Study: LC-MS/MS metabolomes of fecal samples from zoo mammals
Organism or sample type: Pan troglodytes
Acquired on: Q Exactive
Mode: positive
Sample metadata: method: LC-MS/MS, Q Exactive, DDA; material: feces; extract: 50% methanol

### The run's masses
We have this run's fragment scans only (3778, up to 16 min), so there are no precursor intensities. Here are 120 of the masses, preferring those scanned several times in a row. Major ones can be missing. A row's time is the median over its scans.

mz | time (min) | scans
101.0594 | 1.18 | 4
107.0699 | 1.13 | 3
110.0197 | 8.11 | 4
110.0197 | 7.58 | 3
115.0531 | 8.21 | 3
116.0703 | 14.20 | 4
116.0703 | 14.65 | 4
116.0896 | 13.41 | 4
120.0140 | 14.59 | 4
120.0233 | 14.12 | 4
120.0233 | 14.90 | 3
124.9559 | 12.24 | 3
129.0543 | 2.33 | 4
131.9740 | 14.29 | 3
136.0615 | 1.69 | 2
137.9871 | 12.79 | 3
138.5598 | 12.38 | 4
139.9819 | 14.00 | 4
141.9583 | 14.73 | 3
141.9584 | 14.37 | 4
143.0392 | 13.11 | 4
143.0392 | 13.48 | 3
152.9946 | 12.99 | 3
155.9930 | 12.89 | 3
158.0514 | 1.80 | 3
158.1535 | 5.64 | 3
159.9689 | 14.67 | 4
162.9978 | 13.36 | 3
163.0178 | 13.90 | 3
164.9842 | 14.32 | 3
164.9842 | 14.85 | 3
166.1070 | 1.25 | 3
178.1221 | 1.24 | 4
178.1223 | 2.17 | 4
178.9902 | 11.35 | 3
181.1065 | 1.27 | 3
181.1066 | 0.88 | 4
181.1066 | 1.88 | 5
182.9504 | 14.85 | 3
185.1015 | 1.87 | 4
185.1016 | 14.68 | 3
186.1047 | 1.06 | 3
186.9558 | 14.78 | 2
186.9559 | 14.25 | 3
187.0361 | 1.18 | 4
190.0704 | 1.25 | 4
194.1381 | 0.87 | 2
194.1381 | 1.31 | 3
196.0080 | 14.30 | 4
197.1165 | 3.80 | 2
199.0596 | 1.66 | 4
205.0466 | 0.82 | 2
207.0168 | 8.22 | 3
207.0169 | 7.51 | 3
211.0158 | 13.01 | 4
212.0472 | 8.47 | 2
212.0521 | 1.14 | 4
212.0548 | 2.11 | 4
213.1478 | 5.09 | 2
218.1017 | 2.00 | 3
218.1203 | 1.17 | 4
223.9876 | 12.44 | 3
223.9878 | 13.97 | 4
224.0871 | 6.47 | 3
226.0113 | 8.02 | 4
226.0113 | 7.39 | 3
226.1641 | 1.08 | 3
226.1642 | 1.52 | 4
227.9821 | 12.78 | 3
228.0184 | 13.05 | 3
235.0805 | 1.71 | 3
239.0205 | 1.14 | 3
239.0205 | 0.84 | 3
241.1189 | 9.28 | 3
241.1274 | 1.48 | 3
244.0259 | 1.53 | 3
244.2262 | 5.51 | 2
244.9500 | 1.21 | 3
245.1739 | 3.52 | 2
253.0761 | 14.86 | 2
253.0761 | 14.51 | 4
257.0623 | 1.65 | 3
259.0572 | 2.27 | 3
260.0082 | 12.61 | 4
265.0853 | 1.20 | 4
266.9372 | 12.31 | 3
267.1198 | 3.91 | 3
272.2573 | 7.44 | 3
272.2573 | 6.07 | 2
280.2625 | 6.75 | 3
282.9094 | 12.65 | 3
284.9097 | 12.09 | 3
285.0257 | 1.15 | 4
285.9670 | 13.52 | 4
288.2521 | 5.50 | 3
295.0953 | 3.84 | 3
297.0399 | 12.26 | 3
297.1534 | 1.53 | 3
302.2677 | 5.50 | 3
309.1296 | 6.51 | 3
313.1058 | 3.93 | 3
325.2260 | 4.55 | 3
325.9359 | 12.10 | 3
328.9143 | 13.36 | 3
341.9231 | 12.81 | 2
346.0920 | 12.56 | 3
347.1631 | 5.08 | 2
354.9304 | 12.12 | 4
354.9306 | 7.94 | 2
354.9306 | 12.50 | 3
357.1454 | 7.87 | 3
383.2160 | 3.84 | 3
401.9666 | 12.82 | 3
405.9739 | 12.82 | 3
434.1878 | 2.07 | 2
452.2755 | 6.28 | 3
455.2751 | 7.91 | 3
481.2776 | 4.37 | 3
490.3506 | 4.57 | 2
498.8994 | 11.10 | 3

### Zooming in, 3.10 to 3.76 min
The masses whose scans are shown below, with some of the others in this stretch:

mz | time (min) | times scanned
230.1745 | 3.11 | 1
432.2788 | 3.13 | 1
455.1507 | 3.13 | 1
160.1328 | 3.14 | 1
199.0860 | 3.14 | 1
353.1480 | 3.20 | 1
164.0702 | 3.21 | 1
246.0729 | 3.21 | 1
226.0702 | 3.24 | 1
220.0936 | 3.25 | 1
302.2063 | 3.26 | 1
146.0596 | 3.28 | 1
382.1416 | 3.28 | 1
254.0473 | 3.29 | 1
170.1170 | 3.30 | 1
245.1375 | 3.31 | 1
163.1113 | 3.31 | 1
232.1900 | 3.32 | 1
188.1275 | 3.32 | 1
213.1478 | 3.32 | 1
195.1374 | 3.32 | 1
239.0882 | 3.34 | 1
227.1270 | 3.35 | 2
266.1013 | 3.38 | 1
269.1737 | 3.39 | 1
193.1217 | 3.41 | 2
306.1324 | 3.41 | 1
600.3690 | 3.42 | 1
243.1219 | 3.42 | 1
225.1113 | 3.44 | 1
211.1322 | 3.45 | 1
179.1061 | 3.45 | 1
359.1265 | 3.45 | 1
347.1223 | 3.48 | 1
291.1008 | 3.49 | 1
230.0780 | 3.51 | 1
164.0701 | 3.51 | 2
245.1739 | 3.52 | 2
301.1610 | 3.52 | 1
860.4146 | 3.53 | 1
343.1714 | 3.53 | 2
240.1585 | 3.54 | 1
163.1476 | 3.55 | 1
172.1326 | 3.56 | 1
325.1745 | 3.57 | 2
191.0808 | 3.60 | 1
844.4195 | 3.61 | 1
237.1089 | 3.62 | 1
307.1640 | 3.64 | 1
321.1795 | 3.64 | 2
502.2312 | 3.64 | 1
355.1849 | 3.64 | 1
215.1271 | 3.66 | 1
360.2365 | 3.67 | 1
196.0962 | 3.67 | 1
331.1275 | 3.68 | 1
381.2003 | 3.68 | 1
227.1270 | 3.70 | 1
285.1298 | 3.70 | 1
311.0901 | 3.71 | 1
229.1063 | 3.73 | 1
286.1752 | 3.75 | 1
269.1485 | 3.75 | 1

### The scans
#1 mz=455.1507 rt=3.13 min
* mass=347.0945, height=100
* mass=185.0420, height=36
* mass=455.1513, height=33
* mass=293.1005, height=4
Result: C19H28NaO11+; most likely C19H28O11 as [M+Na]+. No structure assigned.
Possible structures for C19H28O11 [M+Na]+ (probability): Cc1ccc(OC2OC(CO)C(O)C(O)C2OC2OC(CO)C(O)C(O)C2O)cc1 (in silico): 0.11; OCC1OC(OC2C(CO)OC(OCc3ccccc3)C(O)C2O)C(O)C(O)C1O: 0.05; other: 0.84
Fragment ions: 185.0420: C6H10NaO5+; 347.0945: C12H20NaO10+; 455.1513: precursor

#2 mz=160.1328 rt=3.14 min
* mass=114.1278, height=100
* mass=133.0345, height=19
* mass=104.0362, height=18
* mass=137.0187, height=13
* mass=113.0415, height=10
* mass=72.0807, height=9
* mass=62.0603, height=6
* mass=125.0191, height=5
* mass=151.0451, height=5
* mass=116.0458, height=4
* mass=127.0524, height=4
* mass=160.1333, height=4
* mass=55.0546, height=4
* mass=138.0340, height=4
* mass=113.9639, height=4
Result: The ion is C8H18NO2+. Class: Carboxylic acids and derivatives.
Fragment ions: 62.0603: C2H8NO+; 72.0807: C4H10N+; 114.1278: C7H16N+; 160.1333: precursor

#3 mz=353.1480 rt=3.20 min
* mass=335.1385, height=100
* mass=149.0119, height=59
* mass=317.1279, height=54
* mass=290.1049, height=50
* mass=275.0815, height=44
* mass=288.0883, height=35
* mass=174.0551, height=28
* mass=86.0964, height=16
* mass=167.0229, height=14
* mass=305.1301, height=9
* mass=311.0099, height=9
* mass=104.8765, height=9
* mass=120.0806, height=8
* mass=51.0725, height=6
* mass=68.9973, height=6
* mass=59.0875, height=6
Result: Tentative composition C20H21N2O4+.
Fragment ions: 68.9973: C3HO2+; 86.0964: C5H12N+; 120.0806: C8H10N+; 174.0551: C10H8NO2+; 275.0815: C17H11N2O2+; 288.0883: C18H12N2O2+•; 290.1049: C18H14N2O2+•; 317.1279: C20H17N2O2+; 335.1385: C20H19N2O3+

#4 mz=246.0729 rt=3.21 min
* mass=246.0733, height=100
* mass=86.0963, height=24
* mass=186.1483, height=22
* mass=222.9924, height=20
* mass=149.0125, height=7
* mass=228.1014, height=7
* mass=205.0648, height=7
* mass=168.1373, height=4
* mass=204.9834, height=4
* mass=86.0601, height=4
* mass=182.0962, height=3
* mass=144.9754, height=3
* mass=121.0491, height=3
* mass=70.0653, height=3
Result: The ion is C11H13NNaO4+. Another ion of the same compound would help confirm this.

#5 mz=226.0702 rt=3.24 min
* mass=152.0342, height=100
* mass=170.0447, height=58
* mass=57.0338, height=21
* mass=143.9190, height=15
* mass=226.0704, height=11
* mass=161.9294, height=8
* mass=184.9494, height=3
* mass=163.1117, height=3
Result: C10H12NO5+; most likely C10H11NO5 as [M+H]+. No structure assigned.
Possible structures for C10H11NO5 [M+H]+ (probability): 2,4-dihydroxy-3-(propanoylamino)benzoic acid, CCC(=O)Nc1c(O)ccc(C(=O)O)c1O: 0.19; other: 0.81
Fragment ions: 57.0338: C3H5O+; 152.0342: C7H6NO3+; 170.0447: C7H8NO4+; 226.0704: precursor

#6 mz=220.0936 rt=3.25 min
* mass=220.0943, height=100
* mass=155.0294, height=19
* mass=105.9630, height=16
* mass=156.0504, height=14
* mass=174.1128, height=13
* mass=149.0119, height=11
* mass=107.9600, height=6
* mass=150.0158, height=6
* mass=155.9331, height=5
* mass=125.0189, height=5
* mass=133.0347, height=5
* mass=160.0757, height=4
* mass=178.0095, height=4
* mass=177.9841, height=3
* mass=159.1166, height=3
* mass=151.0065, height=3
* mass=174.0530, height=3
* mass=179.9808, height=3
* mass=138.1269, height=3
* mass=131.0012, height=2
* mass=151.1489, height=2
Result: Tentative composition C10H15NNaO3+. Another ion of the same compound would help confirm this.

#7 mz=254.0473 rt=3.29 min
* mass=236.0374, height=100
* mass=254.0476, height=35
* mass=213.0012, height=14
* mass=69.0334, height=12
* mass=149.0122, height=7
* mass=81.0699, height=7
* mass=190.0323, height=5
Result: Tentative composition C11H12NO4S+.
Fragment ions: 69.0334: C4H5O+; 81.0699: C6H9+; 190.0323: C10H8NOS+; 236.0374: C11H10NO3S+; 254.0476: precursor

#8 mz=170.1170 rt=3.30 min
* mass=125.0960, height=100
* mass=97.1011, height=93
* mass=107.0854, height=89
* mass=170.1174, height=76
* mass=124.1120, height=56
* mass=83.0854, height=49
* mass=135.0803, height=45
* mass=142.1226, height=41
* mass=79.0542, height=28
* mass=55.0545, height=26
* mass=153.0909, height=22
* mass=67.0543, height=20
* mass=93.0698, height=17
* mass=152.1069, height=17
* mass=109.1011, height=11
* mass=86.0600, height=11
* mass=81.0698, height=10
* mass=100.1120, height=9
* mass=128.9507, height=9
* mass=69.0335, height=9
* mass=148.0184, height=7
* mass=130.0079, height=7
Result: The ion is C9H16NO2+.
Fragment ions: 55.0545: C4H7+; 67.0543: C5H7+; 69.0335: C4H5O+; 79.0542: C6H7+; 81.0698: C6H9+; 83.0854: C6H11+; 86.0600: C4H8NO+; 93.0698: C7H9+; 97.1011: C7H13+; 100.1120: C6H14N+; 107.0854: C8H11+; 109.1011: C8H13+; 124.1120: C8H14N+; 125.0960: C8H13O+; 135.0803: C9H11O+; 142.1226: C8H16NO+; 152.1069: C9H14NO+; 153.0909: C9H13O2+; 170.1174: precursor

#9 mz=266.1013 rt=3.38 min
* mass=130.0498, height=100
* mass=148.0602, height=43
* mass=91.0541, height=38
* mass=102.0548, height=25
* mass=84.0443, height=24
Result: [M+H]+ of N-Phenylacetylglutamic acid (C13H15NO5); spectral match. OC(=O)C(CCC(=O)O)NC(=O)Cc1ccccc1. (Organic acids and derivatives > Carboxylic acids and derivatives).
Fragment ions: 84.0443: C4H6NO+; 91.0541: C7H7+ benzyl/tropylium; 102.0548: C4H8NO2+; 130.0498: C5H8NO3+; 148.0602: C5H10NO4+ (*NC(CCC(=O)O)C(=O)O)

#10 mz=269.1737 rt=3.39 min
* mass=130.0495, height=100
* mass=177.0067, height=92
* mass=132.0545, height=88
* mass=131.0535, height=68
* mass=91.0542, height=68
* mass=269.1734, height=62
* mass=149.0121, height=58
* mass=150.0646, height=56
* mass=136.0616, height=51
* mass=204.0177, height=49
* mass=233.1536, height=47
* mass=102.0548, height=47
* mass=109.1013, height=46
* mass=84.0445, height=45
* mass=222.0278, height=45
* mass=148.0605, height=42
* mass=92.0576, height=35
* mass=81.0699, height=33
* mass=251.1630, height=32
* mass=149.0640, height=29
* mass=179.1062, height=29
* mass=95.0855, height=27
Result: Tentative composition C15H25O4+. Some main peaks are unassigned, so the spectrum may be mixed.

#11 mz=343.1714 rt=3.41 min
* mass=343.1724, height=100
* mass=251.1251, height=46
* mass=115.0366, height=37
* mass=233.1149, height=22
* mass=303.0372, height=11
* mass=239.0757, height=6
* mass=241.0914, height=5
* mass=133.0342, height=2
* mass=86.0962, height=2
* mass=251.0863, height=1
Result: Ranked ion formulas (unconfirmed): C15H28NaO7+ 0.18. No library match.

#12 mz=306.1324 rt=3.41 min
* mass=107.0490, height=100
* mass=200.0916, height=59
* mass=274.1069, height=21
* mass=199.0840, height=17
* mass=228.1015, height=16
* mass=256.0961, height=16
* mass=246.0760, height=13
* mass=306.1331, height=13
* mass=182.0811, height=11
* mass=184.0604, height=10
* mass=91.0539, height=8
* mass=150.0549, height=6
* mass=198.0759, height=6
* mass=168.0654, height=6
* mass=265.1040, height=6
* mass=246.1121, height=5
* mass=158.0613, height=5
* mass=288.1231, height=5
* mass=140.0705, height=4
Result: C16H20NO5+; most likely C16H19NO5 as [M+H]+. No structure assigned.
Fragment ions: 91.0539: C7H7+; 107.0490: C7H7O+; 140.0705: C7H10NO2+; 150.0549: C8H8NO2+; 168.0654: C8H10NO3+; 182.0811: C9H12NO3+; 184.0604: C8H10NO4+; 198.0759: C9H12NO4+; 199.0840: C9H13NO4+•; 200.0916: C9H14NO4+; 228.1015: C14H14NO2+; 246.0760: C13H12NO4+; 246.1121: C14H16NO3+; 256.0961: C15H14NO3+; 274.1069: C15H16NO4+; 288.1231: C16H18NO4+; 306.1331: precursor

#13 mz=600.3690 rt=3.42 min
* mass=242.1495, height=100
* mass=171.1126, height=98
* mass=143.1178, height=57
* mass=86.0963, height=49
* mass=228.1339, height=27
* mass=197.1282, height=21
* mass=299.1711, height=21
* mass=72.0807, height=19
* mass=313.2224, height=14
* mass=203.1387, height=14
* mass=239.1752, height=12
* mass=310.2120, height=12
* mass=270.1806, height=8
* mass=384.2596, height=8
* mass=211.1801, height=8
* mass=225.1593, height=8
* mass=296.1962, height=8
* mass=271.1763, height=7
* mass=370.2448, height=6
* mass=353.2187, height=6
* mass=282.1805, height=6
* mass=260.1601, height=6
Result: C27H50N7O8+; most likely C27H49N7O8 as [M+H]+. No structure assigned.
Fragment ions: 72.0807: C4H10N+; 86.0963: C5H12N+; 143.1178: C7H15N2O+; 171.1126: C8H15N2O2+; 197.1282: C10H17N2O2+; 203.1387: C9H19N2O3+; 211.1801: C12H23N2O+; 225.1593: C12H21N2O2+; 228.1339: C10H18N3O3+; 239.1752: C13H23N2O2+; 242.1495: C11H20N3O3+; 260.1601: C11H22N3O4+; 270.1806: C13H24N3O3+; 271.1763: C12H23N4O3+; 282.1805: C14H24N3O3+; 296.1962: C15H26N3O3+; 299.1711: C13H23N4O4+; 310.2120: C16H28N3O3+; 313.2224: C15H29N4O3+; 353.2187: C17H29N4O4+

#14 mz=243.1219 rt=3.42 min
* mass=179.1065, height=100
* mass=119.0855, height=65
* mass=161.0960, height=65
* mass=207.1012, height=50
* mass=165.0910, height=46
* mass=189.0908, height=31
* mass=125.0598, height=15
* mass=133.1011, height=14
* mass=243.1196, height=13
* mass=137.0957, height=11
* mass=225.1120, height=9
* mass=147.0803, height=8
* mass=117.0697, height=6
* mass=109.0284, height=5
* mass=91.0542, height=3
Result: C12H19O5+; most likely C12H18O5 as [M+H]+. No structure assigned.
Fragment ions: 109.0284: C6H5O2+; 117.0697: C9H9+; 119.0855: C9H11+; 125.0598: C7H9O2+; 133.1011: C10H13+; 137.0957: C9H13O+; 147.0803: C10H11O+; 161.0960: C11H13O+; 165.0910: C10H13O2+; 179.1065: C11H15O2+; 189.0908: C12H13O2+; 207.1012: C12H15O3+; 225.1120: C12H17O4+

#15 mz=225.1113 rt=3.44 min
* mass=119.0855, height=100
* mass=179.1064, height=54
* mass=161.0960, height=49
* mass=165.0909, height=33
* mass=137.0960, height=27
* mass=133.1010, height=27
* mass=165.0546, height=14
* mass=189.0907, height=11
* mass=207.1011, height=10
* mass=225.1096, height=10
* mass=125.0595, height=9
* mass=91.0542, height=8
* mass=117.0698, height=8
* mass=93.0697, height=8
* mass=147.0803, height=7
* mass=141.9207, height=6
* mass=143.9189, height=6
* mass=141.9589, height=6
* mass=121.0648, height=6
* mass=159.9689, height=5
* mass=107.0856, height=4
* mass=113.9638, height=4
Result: Appears at about the same time as scan 14, and the two masses fit one molecule, C12H18O5, as [M+H]+ there and [M+H-H2O]+ here. The ion is then C12H17O4+.
Fragment ions: 91.0542: C7H7+; 93.0697: C7H9+; 107.0856: C8H11+; 117.0698: C9H9+; 119.0855: C9H11+; 121.0648: C8H9O+; 125.0595: C7H9O2+; 133.1010: C10H13+; 137.0960: C9H13O+; 147.0803: C10H11O+; 161.0960: C11H13O+; 165.0546: C9H9O3+; 165.0909: C10H13O2+; 179.1064: C11H15O2+; 189.0907: C12H13O2+; 207.1011: C12H15O3+; 225.1096: precursor

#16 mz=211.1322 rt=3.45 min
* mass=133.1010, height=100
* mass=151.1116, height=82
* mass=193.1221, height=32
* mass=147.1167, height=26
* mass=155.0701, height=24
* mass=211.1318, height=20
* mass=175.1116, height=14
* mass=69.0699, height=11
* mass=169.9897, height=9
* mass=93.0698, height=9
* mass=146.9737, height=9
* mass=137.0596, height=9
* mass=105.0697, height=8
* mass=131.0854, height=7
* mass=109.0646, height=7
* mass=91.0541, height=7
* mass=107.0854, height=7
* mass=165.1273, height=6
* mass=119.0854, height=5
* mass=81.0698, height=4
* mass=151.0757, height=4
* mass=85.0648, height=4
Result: C12H18O3, seen as [M+H]+. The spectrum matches Jasmonic acid, OC(=O)CC1CCC(=O)C1CC=CCC (MSI level 2).
Fragment ions: 69.0699: C5H9+ (*CC=CCC); 81.0698: C6H9+; 85.0648: C5H9O+; 91.0541: C7H7+; 93.0698: C7H9+; 105.0697: C8H9+; 107.0854: C8H11+; 109.0646: C7H9O+; 119.0854: C9H11+; 131.0854: C10H11+; 133.1010: C10H13+; 137.0596: C8H9O2+; 147.1167: C11H15+; 151.0757: C9H11O2+; 151.1116: C10H15O+ (*C1CCC(=O)C1CC=CCC); 155.0701: C8H11O3+ (*CC1C(=O)CCC1CC(=O)O); 165.1273: C11H17O+; 175.1116: C12H15O+; 193.1221: C12H17O2+; 211.1318: precursor

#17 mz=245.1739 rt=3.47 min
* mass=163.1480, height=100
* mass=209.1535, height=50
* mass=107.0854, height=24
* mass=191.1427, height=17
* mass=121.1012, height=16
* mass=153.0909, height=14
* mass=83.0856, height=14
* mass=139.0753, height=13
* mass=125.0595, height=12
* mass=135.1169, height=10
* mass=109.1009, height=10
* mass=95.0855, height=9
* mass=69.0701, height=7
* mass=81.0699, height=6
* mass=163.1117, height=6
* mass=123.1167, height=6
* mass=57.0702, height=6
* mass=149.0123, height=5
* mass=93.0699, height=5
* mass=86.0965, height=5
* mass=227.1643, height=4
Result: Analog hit: 3-hydroxylauric acid | CCCCCCCCCC(O)CC(=O)O | [M+H]+ | delta +27.9949 | +CO. 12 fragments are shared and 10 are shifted. Ion C13H25O4+, neutral C13H24O4. The link is tentative.
Fragment ions: 81.0699: C6H9+; 83.0856: C6H11+; 93.0699: C7H9+; 95.0855: C7H11+; 107.0854: C8H11+; 109.1009: C8H13+; 121.1012: C9H13+; 123.1167: C9H15+; 125.0595: C7H9O2+; 135.1169: C10H15+; 163.1117: C11H15O+; 163.1480: C12H19+; 191.1427: C13H19O+; 209.1535: C13H21O2+; 227.1643: C13H23O3+

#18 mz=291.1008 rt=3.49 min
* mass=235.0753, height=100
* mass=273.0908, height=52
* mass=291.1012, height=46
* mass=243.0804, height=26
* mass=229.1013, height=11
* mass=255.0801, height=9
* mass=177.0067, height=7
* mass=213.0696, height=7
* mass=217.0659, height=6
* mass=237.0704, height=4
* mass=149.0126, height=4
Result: Formula only (level 4): ion C19H15O3+; adduct uncertain.
Fragment ions: 213.0696: C17H9+; 229.1013: C18H13+; 235.0753: C16H11O2+; 243.0804: C18H11O+; 255.0801: C19H11O+; 273.0908: C19H13O2+; 291.1012: precursor

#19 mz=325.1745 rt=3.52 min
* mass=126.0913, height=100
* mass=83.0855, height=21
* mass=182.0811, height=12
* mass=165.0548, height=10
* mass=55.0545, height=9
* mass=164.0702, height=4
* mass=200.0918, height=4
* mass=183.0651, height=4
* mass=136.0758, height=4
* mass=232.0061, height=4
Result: Tentative composition C16H25N2O5+.
Fragment ions: 55.0545: C4H7+; 83.0855: C6H11+; 126.0913: C7H12NO+; 164.0702: C9H10NO2+; 165.0548: C9H9O3+; 182.0811: C9H12NO3+; 183.0651: C9H11O4+; 200.0918: C9H14NO4+

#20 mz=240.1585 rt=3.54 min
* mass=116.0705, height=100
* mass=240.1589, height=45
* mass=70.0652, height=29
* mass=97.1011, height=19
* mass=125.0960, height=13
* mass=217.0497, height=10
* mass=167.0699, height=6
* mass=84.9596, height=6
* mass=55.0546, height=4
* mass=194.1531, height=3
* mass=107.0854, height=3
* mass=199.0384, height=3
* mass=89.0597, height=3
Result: Level 3: related to the [M+H-H2O]+ ion of 3-hydroxylauroyl proline, CCCCCCCCCC(O)CC(=O)N1CCCC1C(=O)O, with -C4H8 (-56.0626 Da). (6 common, 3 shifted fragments) Ion formula C13H22NO3+. The scaffold is a hypothesis.
Fragment ions: 55.0546: C4H7+; 70.0652: C4H8N+; 97.1011: C7H13+; 107.0854: C8H11+; 116.0705: C5H10NO2+; 125.0960: C8H13O+; 194.1531: C12H20NO+; 240.1589: precursor

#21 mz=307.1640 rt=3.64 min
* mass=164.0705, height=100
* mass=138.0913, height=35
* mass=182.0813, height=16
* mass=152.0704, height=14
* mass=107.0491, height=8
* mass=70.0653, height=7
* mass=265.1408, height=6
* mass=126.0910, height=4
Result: The ion is C16H23N2O4+.
Fragment ions: 70.0653: C4H8N+; 107.0491: C7H7O+; 126.0910: C7H12NO+; 138.0913: C8H12NO+; 152.0704: C8H10NO2+; 164.0705: C9H10NO2+; 182.0813: C9H12NO3+

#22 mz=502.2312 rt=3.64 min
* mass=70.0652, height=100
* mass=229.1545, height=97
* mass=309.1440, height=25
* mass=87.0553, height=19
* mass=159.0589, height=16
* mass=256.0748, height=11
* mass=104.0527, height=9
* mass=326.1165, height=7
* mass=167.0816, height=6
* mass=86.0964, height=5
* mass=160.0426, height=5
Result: C21H36N5O7S+; most likely C21H35N5O7S as [M+H]+. No structure assigned. Class: Polypeptides.
Fragment ions: 70.0652: C4H8N+; 86.0964: C5H12N+; 87.0553: C3H7N2O+; 104.0527: C4H10NS+; 159.0589: C6H11N2OS+; 160.0426: C6H10NO2S+; 167.0816: C8H11N2O2+; 229.1545: C11H21N2O3+; 309.1440: C15H21N2O5+; 326.1165: C14H20N3O4S+

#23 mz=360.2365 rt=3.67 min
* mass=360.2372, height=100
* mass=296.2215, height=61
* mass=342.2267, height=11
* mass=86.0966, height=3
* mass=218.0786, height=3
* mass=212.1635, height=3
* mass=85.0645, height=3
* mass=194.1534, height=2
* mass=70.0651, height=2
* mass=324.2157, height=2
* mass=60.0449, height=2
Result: C18H34NO6+; most likely C18H33NO6 as [M+H]+. No structure assigned.
Possible structures for C18H33NO6 [M+H]+ (probability): 6-[bis(5-carboxypentyl)amino]hexanoic acid, O=C(O)CCCCCN(CCCCCC(=O)O)CCCCCC(=O)O: 0.13; O=C(CCCCO)CCCCCCCCC1NC(C(=O)O)C(O)C1O (in silico): 0.07; other: 0.80
Fragment ions: 85.0645: C5H9O+; 86.0966: C5H12N+; 194.1534: C12H20NO+; 212.1635: C12H22NO2+; 296.2215: C17H30NO3+; 342.2267: C18H32NO5+; 360.2372: precursor

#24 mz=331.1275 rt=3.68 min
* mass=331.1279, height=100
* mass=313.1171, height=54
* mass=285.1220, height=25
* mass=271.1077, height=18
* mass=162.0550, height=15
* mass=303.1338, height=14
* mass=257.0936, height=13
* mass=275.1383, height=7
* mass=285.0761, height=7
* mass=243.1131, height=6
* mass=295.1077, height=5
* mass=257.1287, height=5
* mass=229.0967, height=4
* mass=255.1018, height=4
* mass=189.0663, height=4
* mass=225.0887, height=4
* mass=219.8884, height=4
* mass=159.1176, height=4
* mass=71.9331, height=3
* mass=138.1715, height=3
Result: The ion is C17H19N2O5+.
Fragment ions: 159.1176: C12H15+; 162.0550: C9H8NO2+; 189.0663: C10H9N2O2+; 229.0967: C13H13N2O2+; 243.1131: C14H15N2O2+; 255.1018: C16H15O3+; 257.1287: C15H17N2O2+; 271.1077: C15H15N2O3+; 275.1383: C15H19N2O3+; 285.0761: C16H13O5+; 295.1077: C17H15N2O3+; 303.1338: C16H19N2O4+; 313.1171: C17H17N2O4+; 331.1279: precursor

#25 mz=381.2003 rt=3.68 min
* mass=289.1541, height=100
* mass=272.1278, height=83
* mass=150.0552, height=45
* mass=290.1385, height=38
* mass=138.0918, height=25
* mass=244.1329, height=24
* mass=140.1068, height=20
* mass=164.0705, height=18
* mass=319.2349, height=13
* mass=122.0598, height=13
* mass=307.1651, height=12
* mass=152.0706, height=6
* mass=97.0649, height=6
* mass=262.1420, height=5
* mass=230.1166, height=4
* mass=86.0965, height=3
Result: C19H29N2O6+; most likely C19H28N2O6 as [M+H]+. No structure assigned.
Fragment ions: 97.0649: C6H9O+; 122.0598: C7H8NO+; 138.0918: C8H12NO+; 140.1068: C8H14NO+; 150.0552: C8H8NO2+; 152.0706: C8H10NO2+; 164.0705: C9H10NO2+; 230.1166: C14H16NO2+; 244.1329: C15H18NO2+; 272.1278: C16H18NO3+; 289.1541: C16H21N2O3+; 290.1385: C16H20NO4+; 307.1651: C16H23N2O4+

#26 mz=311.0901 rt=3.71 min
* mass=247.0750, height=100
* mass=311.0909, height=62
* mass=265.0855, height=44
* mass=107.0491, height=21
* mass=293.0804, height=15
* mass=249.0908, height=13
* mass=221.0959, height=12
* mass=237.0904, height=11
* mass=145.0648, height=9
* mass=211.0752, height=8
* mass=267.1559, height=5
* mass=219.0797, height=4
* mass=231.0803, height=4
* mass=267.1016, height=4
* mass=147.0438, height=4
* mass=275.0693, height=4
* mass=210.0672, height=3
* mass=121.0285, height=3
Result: The ion is C18H15O5+.
Fragment ions: 107.0491: C7H7O+; 145.0648: C10H9O+; 211.0752: C14H11O2+; 219.0797: C16H11O+; 221.0959: C16H13O+; 231.0803: C17H11O+; 237.0904: C16H13O2+; 247.0750: C17H11O2+; 249.0908: C17H13O2+; 265.0855: C17H13O3+; 267.1016: C17H15O3+; 293.0804: C18H13O4+; 311.0909: precursor

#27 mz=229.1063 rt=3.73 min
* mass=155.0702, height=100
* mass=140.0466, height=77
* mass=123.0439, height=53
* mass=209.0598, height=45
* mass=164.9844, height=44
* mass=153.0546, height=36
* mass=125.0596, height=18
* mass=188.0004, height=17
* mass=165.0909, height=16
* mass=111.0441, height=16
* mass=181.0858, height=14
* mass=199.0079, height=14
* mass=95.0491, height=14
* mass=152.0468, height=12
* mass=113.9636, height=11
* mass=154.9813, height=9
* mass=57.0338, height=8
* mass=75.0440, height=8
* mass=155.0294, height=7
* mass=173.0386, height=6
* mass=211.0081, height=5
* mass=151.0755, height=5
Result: C11H17O5+; most likely C11H16O5 as [M+H]+. No structure assigned.
Possible structures for C11H16O5 [M+H]+ (probability): 3-(2,6-dimethoxyphenoxy)propane-1,2-diol, COc1cccc(OC)c1OCC(O)CO: 0.48; 3-(2,3-dimethoxyphenoxy)propane-1,2-diol, COc1cccc(OCC(O)CO)c1OC: 0.05; other: 0.47
Fragment ions: 57.0338: C3H5O+; 75.0440: C3H7O2+; 95.0491: C6H7O+; 111.0441: C6H7O2+; 123.0439: C7H7O2+; 125.0596: C7H9O2+; 140.0466: C7H8O3+•; 151.0755: C9H11O2+; 152.0468: C8H8O3+•; 153.0546: C8H9O3+; 155.0702: C8H11O3+; 165.0909: C10H13O2+; 181.0858: C10H13O3+

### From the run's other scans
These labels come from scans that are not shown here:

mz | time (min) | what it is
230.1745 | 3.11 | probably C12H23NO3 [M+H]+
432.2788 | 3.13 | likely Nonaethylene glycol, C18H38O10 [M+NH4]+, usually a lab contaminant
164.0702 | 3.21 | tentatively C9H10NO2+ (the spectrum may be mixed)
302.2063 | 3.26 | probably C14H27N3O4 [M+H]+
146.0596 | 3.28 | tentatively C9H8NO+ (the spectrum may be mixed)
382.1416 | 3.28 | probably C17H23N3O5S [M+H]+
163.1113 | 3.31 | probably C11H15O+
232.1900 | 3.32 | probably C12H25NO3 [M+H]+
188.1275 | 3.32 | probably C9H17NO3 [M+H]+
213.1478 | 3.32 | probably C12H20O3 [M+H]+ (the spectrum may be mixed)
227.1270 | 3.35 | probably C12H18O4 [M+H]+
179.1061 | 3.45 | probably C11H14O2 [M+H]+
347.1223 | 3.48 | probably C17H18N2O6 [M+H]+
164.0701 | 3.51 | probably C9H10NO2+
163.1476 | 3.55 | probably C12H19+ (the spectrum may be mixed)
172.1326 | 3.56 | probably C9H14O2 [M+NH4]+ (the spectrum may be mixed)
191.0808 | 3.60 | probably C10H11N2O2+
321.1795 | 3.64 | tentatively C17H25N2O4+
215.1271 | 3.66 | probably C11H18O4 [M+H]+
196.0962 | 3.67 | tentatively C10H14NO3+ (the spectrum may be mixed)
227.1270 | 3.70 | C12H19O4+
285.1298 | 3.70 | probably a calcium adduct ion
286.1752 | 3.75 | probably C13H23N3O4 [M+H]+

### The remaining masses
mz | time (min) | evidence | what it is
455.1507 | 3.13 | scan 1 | probably C19H28O11 [M+Na]+
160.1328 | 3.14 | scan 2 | C8H18NO2+
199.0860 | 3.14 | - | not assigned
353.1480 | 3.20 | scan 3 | tentatively C20H21N2O4+
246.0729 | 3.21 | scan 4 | probably C11H13NNaO4+
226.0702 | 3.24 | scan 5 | probably C10H11NO5 [M+H]+
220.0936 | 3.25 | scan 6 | tentatively C10H15NNaO3+
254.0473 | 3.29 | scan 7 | tentatively C11H12NO4S+
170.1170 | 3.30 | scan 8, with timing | probably [M+H-H2O]+ of the molecule that gives 188.1275 (C9H17NO3)
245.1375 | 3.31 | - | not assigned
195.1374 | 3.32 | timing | probably [M+H-H2O]+ of the molecule that gives 213.1478 (C12H20O3)
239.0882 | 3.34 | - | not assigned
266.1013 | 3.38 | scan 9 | putatively N-Phenylacetylglutamic acid, C13H15NO5 [M+H]+
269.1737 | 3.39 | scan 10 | tentatively C15H25O4+ (the spectrum may be mixed)
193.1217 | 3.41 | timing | probably [M+H-H2O]+ of the molecule that gives 211.1322 (putatively Jasmonic acid)
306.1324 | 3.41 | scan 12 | probably C16H19NO5 [M+H]+
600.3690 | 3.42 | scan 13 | probably C27H49N7O8 [M+H]+
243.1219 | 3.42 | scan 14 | probably C12H18O5 [M+H]+
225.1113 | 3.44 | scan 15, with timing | probably [M+H-H2O]+ of the molecule that gives 243.1219 (C12H18O5)
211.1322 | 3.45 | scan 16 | putatively Jasmonic acid, C12H18O3 [M+H]+
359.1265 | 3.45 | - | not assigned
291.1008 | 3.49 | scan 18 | C19H15O3+
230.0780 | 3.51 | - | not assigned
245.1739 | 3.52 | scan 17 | probably C13H24O4 [M+H]+
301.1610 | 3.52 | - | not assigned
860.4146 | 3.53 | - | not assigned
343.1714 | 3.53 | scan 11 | not assigned
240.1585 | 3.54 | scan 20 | C13H22NO3+
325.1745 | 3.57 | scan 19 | tentatively C16H25N2O5+
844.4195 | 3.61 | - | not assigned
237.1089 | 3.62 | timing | probably [M+Na]+ of the molecule that gives 215.1271 (C11H18O4)
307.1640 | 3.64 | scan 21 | C16H23N2O4+
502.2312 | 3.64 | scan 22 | probably C21H35N5O7S [M+H]+
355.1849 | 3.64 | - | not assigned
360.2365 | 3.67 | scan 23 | probably C18H33NO6 [M+H]+
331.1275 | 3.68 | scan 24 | C17H19N2O5+
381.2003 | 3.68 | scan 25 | probably C19H28N2O6 [M+H]+
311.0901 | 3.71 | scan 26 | C18H15O5+
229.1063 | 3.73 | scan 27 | probably C11H16O5 [M+H]+
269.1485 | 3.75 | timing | probably [M+H-NH3]+ of the molecule that gives 286.1752 (C13H23N3O4)

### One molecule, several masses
- At 3.32 min, 2 masses probably come from one molecule, C9H17NO3: 188.1275 [M+H]+ and 170.1170 [M+H-H2O]+.
- At 3.32 min, 2 masses probably come from one molecule, C12H20O3: 213.1478 [M+H]+ and 195.1374 [M+H-H2O]+.
- At 3.42 min, 2 masses probably come from one molecule, C12H18O5: 243.1219 [M+H]+ and 225.1113 [M+H-H2O]+.
- At 3.45 min, 2 masses probably come from one molecule, putatively Jasmonic acid (C12H18O3): 211.1322 [M+H]+ and 193.1217 [M+H-H2O]+.
- At 3.66 min, 2 masses probably come from one molecule, C11H18O4: 215.1271 [M+H]+ and 237.1089 [M+Na]+.
- At 3.75 min, 2 masses probably come from one molecule, C13H23N3O4: 286.1752 [M+H]+ and 269.1485 [M+H-NH3]+.